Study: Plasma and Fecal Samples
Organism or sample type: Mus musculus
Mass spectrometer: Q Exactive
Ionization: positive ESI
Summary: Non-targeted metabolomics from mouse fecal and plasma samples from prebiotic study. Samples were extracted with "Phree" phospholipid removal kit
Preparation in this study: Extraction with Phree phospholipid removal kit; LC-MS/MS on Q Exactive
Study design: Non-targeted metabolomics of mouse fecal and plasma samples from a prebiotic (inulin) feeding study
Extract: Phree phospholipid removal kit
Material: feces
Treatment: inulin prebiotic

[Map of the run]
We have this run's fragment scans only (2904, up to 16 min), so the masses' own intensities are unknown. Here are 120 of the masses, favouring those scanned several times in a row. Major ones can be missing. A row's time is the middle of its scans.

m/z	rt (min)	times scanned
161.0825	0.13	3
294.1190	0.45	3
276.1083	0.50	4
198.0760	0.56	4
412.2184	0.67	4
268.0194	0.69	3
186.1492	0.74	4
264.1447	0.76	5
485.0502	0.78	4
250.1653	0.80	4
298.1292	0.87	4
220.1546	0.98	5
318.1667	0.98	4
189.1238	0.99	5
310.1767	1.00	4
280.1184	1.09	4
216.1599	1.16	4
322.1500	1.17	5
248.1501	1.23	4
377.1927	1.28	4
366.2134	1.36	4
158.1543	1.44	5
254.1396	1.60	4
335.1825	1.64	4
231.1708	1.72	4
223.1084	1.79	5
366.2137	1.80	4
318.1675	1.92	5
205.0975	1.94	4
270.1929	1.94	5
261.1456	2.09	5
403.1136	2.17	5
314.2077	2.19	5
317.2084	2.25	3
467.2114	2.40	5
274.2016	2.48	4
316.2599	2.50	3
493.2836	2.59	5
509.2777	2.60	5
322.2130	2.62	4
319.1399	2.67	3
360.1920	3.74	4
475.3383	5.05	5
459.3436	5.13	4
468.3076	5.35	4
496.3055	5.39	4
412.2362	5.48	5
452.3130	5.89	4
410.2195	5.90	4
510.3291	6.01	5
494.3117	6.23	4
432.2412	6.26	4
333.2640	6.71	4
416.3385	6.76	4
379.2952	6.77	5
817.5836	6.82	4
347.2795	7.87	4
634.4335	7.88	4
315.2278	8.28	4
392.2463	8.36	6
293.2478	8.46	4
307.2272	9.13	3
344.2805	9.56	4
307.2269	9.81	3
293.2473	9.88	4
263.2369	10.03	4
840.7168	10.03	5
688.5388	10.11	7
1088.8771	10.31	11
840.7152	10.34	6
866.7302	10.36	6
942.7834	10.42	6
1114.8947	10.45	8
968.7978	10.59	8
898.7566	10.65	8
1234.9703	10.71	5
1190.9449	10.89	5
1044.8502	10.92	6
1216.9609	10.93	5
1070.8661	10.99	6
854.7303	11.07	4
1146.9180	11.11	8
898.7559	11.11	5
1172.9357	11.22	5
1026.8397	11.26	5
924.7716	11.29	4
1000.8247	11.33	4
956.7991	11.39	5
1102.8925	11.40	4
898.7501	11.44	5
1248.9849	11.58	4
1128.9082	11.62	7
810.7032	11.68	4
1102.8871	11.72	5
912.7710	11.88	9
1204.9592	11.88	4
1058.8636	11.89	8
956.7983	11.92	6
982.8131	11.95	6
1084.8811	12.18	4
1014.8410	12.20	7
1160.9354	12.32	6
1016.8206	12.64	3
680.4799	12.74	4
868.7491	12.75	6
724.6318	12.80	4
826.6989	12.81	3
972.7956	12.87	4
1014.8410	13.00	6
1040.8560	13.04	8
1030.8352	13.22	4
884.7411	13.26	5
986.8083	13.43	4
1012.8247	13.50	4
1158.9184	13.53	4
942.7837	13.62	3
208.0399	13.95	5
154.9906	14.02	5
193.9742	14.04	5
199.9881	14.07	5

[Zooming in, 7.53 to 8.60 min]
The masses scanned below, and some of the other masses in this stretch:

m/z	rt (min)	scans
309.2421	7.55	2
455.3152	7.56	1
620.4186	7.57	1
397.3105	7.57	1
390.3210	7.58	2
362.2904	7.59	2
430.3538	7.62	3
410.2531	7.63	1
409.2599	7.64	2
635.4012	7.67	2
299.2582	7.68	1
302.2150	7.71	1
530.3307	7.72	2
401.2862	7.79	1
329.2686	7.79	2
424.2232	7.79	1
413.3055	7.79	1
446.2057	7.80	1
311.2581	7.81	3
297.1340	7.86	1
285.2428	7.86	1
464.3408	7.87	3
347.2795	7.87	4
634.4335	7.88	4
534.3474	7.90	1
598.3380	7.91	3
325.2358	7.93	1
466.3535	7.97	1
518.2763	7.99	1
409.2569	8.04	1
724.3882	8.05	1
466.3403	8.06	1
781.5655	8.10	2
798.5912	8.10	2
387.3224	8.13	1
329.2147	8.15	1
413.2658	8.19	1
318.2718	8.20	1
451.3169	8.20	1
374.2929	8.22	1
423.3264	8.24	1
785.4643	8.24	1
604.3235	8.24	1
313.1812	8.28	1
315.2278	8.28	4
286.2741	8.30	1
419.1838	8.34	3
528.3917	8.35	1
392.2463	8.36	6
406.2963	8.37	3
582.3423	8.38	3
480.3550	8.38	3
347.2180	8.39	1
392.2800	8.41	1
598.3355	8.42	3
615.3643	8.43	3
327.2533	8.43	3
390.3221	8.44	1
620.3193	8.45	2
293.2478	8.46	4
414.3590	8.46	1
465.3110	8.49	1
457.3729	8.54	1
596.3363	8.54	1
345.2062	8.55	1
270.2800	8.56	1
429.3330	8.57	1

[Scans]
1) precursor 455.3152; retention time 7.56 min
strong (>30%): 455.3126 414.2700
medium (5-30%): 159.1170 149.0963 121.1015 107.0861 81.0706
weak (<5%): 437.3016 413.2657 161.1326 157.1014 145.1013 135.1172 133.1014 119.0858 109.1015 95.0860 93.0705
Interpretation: Low-mass fragments fit 161.1326 C12H17+, 159.1170 C12H15+, 157.1014 C12H13+, 145.1013 C11H13+, 135.1172 C10H15+, 133.1014 C10H13+, 121.1015 C9H13+, 119.0858 C9H11+, 109.1015 C8H13+, 107.0861 C8H11+, 95.0860 C7H11+, 93.0705 C7H9+, 81.0706 C6H9+. No confident formula. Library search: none.

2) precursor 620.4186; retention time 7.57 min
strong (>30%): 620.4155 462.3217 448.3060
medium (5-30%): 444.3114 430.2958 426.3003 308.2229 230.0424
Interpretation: Tentative formulas, best first: C35H58NO8+, score 0.25. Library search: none.

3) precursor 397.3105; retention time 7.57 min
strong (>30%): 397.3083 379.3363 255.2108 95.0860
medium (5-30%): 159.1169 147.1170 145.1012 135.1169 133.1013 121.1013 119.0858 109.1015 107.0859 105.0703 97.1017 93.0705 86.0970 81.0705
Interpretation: Low-mass fragments fit 159.1169 C12H15+, 147.1170 C11H15+, 145.1012 C11H13+, 135.1169 C10H15+, 133.1013 C10H13+, 121.1013 C9H13+, 119.0858 C9H11+, 109.1015 C8H13+, 107.0859 C8H11+, 105.0703 C8H9+, 97.1017 C7H13+, 95.0860 C7H11+, 93.0705 C7H9+, 86.0970 C5H12N+, 81.0705 C6H9+. No confident formula. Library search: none.

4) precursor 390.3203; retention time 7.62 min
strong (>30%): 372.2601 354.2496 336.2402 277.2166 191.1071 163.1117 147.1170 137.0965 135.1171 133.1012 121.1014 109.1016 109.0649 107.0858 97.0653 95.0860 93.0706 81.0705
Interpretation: Low-mass fragments fit 147.1170 C11H15+, 137.0965 C9H13O+, 135.1171 C10H15+, 133.1012 C10H13+, 121.1014 C9H13+, 109.1016 C8H13+, 107.0858 C8H11+, 97.0653 C6H9O+, 95.0860 C7H11+, 93.0706 C7H9+, 81.0705 C6H9+. No confident formula. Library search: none.

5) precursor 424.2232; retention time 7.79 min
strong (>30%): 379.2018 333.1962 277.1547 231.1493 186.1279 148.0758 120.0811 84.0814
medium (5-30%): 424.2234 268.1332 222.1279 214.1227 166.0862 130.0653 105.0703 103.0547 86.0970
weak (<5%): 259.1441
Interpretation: C24H30N3O4+; most likely C24H29N3O4 as [M+H]+. No structure assigned. Confidence 0.78. Class: Carboxylic acids and derivatives.
Peak assignments:
  84.0814 C5H10N+
  86.0970 C5H12N+
  103.0547 C8H7+
  105.0703 C8H9+
  120.0811 C8H10N+
  130.0653 C9H8N+
  148.0758 C9H10NO+
  166.0862 C9H12NO2+
  186.1279 C13H16N+
  214.1227 C14H16NO+
  222.1279 C16H16N+
  231.1493 C14H19N2O+ (C10H11NO3 lost)
  259.1441 C15H19N2O2+ (C9H11NO2 lost)
  268.1332 C17H18NO2+ (C7H12N2O2 lost)
  277.1547 C15H21N2O3+ (C9H9NO lost)
  333.1962 C22H25N2O+ (C2H5NO3 lost)
  379.2018 C23H27N2O3+ (CH3NO lost)
  424.2234 C24H30N3O4+ precursor

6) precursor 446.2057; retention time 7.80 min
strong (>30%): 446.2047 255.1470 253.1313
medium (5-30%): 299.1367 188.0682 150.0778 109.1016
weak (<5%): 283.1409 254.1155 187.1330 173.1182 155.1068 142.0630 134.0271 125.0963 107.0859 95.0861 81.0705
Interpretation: Appears at about the same time as scan 5, and the two masses fit one molecule, C24H29N3O4, as [M+H]+ there and [M+Na]+ here. The ion is then C24H29N3NaO4+.
Peak assignments:
  81.0705 C6H9+
  95.0861 C7H11+
  107.0859 C8H11+
  109.1016 C8H13+
  125.0963 C8H13O+
  142.0630 C8H9NNa+
  155.1068 C9H15O2+
  173.1182 C9H17O3+
  187.1330 C10H19O3+
  188.0682 C9H11NNaO2+
  253.1313 C14H18N2NaO+ (C10H11NO3 lost)
  255.1470 C14H20N2NaO+ (C10H9NO3 lost)
  283.1409 C15H20N2NaO2+ (C9H9NO2 lost)
  299.1367 C15H20N2NaO3+ (C9H9NO lost)
  446.2047 C24H29N3NaO4+ precursor

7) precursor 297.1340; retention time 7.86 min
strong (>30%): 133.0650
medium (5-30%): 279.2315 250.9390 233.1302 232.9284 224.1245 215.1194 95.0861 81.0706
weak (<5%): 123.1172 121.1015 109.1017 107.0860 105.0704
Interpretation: C15H21O6+; most likely C15H20O6 as [M+H]+. No structure assigned. A better scan would help confirm this. Confidence 0.78.
Peak assignments:
  81.0706 C6H9+
  95.0861 C7H11+
  109.1017 C8H13+ (C7H8O6 lost)
  133.0650 C9H9O+ (C6H12O5 lost)

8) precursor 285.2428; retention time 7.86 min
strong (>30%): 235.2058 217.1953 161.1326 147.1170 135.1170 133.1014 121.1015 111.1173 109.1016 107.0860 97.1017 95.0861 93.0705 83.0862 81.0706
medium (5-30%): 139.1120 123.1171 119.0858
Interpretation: Ion formula C17H33O3+; adduct and structure open. Confidence 1.00.
Peak assignments:
  81.0706 C6H9+
  83.0862 C6H11+
  93.0705 C7H9+
  95.0861 C7H11+ (C10H22O3 lost)
  97.1017 C7H13+ (C10H20O3 lost)
  107.0860 C8H11+
  109.1016 C8H13+ (C9H20O3 lost)
  111.1173 C8H15+ (C9H18O3 lost)
  119.0858 C9H11+
  121.1015 C9H13+
  123.1171 C9H15+ (C8H18O3 lost)
  133.1014 C10H13+
  135.1170 C10H15+
  139.1120 C9H15O+ (C8H18O2 lost)
  147.1170 C11H15+
  217.1953 C16H25+
  235.2058 C16H27O+

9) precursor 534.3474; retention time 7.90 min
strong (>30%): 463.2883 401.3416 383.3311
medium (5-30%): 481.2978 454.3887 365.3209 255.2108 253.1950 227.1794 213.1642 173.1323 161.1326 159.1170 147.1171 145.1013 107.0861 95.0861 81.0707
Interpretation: C27H52NO7S+; most likely C27H48O7S as [M+NH4]+. No structure assigned.

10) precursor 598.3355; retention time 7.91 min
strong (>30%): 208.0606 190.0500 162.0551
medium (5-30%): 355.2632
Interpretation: Tentative formulas, best first: C27H53NO11P+, score 0.62; C34H48NO8+, score 0.10. Top candidate: [M+H]+ of C27H52NO11P. Assuming C27H53NO11P+: fragments: 208.0606 C10H10NO4+, 190.0500 C10H8NO3+, 162.0551 C9H8NO2+. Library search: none.

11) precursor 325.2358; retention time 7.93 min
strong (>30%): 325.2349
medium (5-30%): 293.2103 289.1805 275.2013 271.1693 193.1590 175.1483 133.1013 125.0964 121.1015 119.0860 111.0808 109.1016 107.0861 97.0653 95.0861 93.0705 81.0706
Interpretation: Neutral losses: CH4O to 293.2103. Tentative formulas, best first: C19H33O4+, score 0.83. Top candidate: [M+H]+ of C19H32O4. Assuming C19H33O4+: fragment formulas: 293.2103 C18H29O3+, 275.2013 C18H27O2+, 193.1590 C13H21O+, 175.1483 C13H19+, 133.1013 C10H13+, 125.0964 C8H13O+, 121.1015 C9H13+, 119.0860 C9H11+, 111.0808 C7H11O+, 109.1016 C8H13+, 107.0861 C8H11+, 97.0653 C6H9O+, 95.0861 C7H11+, 93.0705 C7H9+, 81.0706 C6H9+. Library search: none. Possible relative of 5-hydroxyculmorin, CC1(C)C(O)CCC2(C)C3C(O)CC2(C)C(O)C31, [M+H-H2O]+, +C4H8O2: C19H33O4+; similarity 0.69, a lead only.

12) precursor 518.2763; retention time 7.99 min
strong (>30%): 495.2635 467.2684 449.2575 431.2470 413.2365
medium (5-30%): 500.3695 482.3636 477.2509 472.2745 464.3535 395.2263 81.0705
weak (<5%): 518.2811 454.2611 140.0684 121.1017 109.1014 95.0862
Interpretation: Low-mass fragments fit 81.0705 C6H9+. No confident formula. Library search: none.

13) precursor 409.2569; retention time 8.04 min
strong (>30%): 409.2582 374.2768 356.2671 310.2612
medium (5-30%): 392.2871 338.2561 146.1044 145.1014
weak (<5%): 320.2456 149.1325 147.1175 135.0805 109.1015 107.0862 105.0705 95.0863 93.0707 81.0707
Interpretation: Best ion formula, uncertain: C21H38NaO6+. Another ion of the same compound would help confirm this. Some main peaks are unassigned, so the spectrum may be mixed.

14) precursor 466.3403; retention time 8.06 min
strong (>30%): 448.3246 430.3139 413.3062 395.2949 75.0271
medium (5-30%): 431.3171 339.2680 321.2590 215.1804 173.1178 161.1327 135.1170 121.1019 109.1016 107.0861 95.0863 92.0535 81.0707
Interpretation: Low-mass fragments fit 173.1178 C9H17O3+, 161.1327 C12H17+, 135.1170 C10H15+, 121.1019 C9H13+, 109.1016 C8H13+, 107.0861 C8H11+, 95.0863 C7H11+, 81.0707 C6H9+. No confident formula. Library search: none.

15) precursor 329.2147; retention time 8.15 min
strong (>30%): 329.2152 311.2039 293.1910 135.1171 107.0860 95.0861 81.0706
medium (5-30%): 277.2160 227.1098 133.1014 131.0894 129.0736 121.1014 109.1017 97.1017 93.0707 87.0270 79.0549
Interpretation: Best ion formula, uncertain: C18H33O3S+. Confidence 0.76.
Peak assignments:
  79.0549 C6H7+
  81.0706 C6H9+
  87.0270 C4H7S+
  93.0707 C7H9+
  95.0861 C7H11+
  97.1017 C7H13+
  107.0860 C8H11+
  109.1017 C8H13+
  121.1014 C9H13+
  129.0736 C7H13S+
  131.0894 C7H15S+ (C11H18O3 lost)
  133.1014 C10H13+
  135.1171 C10H15+ (C8H18O3S lost)
  227.1098 C12H19O2S+ (C6H14O lost)
  277.2160 C18H29O2+
  311.2039 C18H31O2S+ (H2O lost)
  329.2152 C18H33O3S+ precursor

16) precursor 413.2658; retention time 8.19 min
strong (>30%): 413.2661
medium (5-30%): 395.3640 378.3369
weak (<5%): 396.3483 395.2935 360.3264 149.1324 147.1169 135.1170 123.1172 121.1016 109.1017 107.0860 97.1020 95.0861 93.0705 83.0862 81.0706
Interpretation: Ion formula C24H38NaO4+; adduct and structure open. Another ion of the same compound would help confirm this.

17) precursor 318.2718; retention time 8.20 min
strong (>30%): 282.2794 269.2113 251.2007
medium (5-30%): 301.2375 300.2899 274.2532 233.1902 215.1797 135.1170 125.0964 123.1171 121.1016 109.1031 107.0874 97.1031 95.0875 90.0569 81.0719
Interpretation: No confident formula. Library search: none.

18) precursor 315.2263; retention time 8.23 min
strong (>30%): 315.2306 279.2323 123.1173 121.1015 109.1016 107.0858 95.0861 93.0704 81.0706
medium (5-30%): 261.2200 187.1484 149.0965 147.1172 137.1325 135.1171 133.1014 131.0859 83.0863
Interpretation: Low-mass fragments fit 137.1325 C10H17+, 135.1171 C10H15+, 121.1015 C9H13+, 109.1016 C8H13+, 107.0858 C8H11+, 95.0861 C7H11+, 93.0704 C7H9+, 83.0863 C6H11+, 81.0706 C6H9+. No confident formula. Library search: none.

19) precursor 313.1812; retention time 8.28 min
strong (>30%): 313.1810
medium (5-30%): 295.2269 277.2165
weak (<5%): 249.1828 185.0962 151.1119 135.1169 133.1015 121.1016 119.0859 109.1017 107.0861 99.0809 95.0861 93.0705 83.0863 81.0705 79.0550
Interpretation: Best ion formula, uncertain: C20H25O3+.

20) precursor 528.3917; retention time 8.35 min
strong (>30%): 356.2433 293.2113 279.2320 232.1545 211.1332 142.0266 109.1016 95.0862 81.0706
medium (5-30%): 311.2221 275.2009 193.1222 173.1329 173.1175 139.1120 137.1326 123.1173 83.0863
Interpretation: Low-mass fragments fit 173.1329 C13H17+, 137.1326 C10H17+, 123.1173 C9H15+, 109.1016 C8H13+, 95.0862 C7H11+, 83.0863 C6H11+, 81.0706 C6H9+. No confident formula. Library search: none.

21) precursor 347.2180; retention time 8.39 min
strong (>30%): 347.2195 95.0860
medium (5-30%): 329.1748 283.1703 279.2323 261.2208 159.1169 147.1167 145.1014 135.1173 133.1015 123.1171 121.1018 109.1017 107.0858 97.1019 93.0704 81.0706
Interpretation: C19H32NaO4+; most likely C19H32O4 as [M+Na]+. No structure assigned. Confidence 0.75.
Peak assignments:
  81.0706 C6H9+
  93.0704 C7H9+
  95.0860 C7H11+
  97.1019 C7H13+
  107.0858 C8H11+
  109.1017 C8H13+
  121.1018 C9H13+
  123.1171 C9H15+
  133.1015 C10H13+
  135.1173 C10H15+
  145.1014 C11H13+
  147.1167 C11H15+
  159.1169 C12H15+
  279.2323 C18H31O2+ (CHNaO2 lost)
  347.2195 C19H32NaO4+ precursor

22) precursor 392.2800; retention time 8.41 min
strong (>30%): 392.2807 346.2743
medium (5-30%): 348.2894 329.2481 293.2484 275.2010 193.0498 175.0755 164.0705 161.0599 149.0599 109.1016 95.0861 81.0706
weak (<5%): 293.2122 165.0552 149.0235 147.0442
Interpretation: Best ion formula, uncertain: C23H38NO4+. A better scan would help confirm this. Confidence 0.78.
Peak assignments:
  81.0706 C6H9+
  95.0861 C7H11+
  109.1016 C8H13+
  147.0442 C9H7O2+
  149.0235 C8H5O3+
  149.0599 C9H9O2+
  161.0599 C10H9O2+
  164.0705 C9H10NO2+
  165.0552 C9H9O3+
  175.0755 C11H11O2+
  193.0498 C10H9O4+ (C13H29N lost)
  275.2010 C18H27O2+ (C5H11NO2 lost)
  293.2122 C18H29O3+ (C5H9NO lost)
  293.2484 C19H33O2+ (C4H5NO2 lost)
  329.2481 C22H33O2+ (CH5NO2 lost)
  346.2743 C22H36NO2+ (CH2O2 lost)
  348.2894 C22H38NO2+ (CO2 lost)
  392.2807 C23H38NO4+ precursor

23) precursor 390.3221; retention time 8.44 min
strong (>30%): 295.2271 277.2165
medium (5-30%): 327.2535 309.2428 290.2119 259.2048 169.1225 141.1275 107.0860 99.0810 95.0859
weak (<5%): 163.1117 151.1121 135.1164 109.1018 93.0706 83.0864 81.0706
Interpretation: Tentative formulas, best first: C21H44NO5+, score 0.80. Top candidate: [M+NH4]+ of C21H40O5. Assuming C21H44NO5+: assigned ions: 327.2535 C19H35O4+, 309.2428 C19H33O3+, 295.2271 C18H31O3+, 277.2165 C18H29O2+, 259.2048 C18H27O+, 169.1225 C10H17O2+, 141.1275 C9H17O+, 135.1164 C10H15+, 109.1018 C8H13+, 107.0860 C8H11+, 99.0810 C6H11O+, 95.0859 C7H11+, 81.0706 C6H9+. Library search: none.

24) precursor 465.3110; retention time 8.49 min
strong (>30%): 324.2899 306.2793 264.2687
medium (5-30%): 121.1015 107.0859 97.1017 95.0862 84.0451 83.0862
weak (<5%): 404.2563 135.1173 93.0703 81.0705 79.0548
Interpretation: Probably PE-Cer 20:1;O2, C22H45N2O6P, as [M+H]+. Confidence 0.85.
Peak assignments:
  79.0548 C6H7+
  81.0705 C6H9+
  83.0862 C6H11+
  84.0451 C4H6NO+
  93.0703 C7H9+
  95.0862 C7H11+
  97.1017 C7H13+
  107.0859 C8H11+
  121.1015 C9H13+
  264.2687 C18H34N+
  306.2793 C20H36NO+
  324.2899 C20H38NO2+ (C2H8NO4P lost)
  404.2563 C20H39NO5P+ (C2H7NO lost)

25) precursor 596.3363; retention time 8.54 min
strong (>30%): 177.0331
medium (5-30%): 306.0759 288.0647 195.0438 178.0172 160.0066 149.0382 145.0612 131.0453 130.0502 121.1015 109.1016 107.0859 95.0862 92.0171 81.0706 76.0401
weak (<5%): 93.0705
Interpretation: Best ion formula, uncertain: C30H50N3O7S+. Confidence 0.88.
Peak assignments:
  76.0401 C2H6NO2+
  81.0706 C6H9+
  92.0171 C2H6NOS+
  93.0705 C7H9+
  95.0862 C7H11+
  107.0859 C8H11+
  109.1016 C8H13+
  121.1015 C9H13+
  130.0502 C5H8NO3+
  131.0453 C4H7N2O3+
  145.0612 C5H9N2O3+
  160.0066 C5H6NO3S+
  178.0172 C5H8NO4S+

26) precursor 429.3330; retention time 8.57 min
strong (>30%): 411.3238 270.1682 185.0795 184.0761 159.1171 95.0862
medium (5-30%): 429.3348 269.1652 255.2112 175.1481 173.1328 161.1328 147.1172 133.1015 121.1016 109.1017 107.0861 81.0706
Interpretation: Neutral losses: H2O to 411.3238. Low-mass fragments fit 173.1328 C13H17+, 161.1328 C12H17+, 159.1171 C12H15+, 147.1172 C11H15+, 133.1015 C10H13+, 121.1016 C9H13+, 109.1017 C8H13+, 107.0861 C8H11+, 95.0862 C7H11+, 81.0706 C6H9+. No confident formula. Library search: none.

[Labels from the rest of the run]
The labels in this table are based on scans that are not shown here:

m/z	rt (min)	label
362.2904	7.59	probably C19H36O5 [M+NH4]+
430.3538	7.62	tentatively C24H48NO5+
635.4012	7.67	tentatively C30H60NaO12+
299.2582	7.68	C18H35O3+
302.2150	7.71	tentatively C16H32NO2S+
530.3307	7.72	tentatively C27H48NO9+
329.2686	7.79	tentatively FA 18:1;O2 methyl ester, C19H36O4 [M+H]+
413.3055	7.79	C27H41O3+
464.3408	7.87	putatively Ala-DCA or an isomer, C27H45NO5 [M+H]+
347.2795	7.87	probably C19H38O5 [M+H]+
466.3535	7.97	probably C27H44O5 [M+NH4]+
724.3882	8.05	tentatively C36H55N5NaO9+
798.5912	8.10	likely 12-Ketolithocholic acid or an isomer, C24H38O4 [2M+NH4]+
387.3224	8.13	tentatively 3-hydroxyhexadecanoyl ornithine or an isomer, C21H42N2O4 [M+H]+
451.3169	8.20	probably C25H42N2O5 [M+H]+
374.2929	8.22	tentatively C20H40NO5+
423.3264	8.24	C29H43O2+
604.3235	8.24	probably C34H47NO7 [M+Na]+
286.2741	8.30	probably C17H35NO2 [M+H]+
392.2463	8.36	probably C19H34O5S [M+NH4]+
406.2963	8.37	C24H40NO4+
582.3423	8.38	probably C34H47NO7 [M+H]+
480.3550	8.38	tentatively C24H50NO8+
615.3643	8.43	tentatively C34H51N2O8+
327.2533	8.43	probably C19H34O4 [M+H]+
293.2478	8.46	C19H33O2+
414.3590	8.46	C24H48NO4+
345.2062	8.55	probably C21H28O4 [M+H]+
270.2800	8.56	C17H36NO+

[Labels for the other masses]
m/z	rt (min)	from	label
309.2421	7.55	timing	probably [M+H-2H2O]+ of the molecule that gives 362.2904 (C19H36O5)
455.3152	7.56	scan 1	unlabelled
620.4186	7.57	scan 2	unlabelled
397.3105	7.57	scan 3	unlabelled
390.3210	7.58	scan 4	unlabelled
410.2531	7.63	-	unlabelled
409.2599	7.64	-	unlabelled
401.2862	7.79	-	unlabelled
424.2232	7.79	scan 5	probably C24H29N3O4 [M+H]+
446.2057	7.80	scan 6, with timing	probably [M+Na]+ of the molecule that gives 424.2232 (C24H29N3O4)
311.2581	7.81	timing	probably [M+H-H2O]+ of the molecule that gives 329.2686 (tentatively FA 18:1;O2 methyl ester)
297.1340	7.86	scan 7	probably C15H20O6 [M+H]+
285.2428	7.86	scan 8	C17H33O3+
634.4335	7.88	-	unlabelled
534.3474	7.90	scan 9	probably C27H48O7S [M+NH4]+
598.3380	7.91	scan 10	unlabelled
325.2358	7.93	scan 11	unlabelled
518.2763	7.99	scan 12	unlabelled
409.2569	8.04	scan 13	tentatively C21H38NaO6+ (the spectrum may be mixed)
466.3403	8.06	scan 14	unlabelled
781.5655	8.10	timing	probably [2M+H]+ of the molecule that gives 798.5912 (likely 12-Ketolithocholic acid or an isomer)
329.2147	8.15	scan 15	tentatively C18H33O3S+
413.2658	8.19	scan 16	probably C24H38NaO4+
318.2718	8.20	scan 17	unlabelled
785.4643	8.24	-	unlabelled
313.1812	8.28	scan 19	tentatively C20H25O3+
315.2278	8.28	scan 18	unlabelled
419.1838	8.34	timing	probably [M+2Na-H]+ of the molecule that gives 392.2463 (C19H34O5S)
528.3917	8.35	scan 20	unlabelled
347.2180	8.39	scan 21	probably C19H32O4 [M+Na]+
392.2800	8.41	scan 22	tentatively C23H38NO4+
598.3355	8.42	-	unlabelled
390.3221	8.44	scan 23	unlabelled
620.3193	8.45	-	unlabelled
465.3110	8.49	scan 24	likely PE-Cer 20:1;O2, C22H45N2O6P [M+H]+
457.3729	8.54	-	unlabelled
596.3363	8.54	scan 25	tentatively C30H50N3O7S+
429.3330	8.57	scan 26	unlabelled

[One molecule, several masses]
- At 7.59 min, 2 masses probably come from one molecule, C19H36O5: 362.2904 [M+NH4]+ and 309.2421 [M+H-2H2O]+.
- At 7.79 min, 2 masses probably come from one molecule, tentatively FA 18:1;O2 methyl ester (C19H36O4): 329.2686 [M+H]+ and 311.2581 [M+H-H2O]+.
- At 7.79 min, 2 masses probably come from one molecule, C24H29N3O4: 424.2232 [M+H]+ and 446.2057 [M+Na]+.
- At 8.10 min, 2 masses probably come from one molecule, likely 12-Ketolithocholic acid or an isomer (C24H38O4): 798.5912 [2M+NH4]+ and 781.5655 [2M+H]+.
- At 8.36 min, 2 masses probably come from one molecule, C19H34O5S: 392.2463 [M+NH4]+ and 419.1838 [M+2Na-H]+.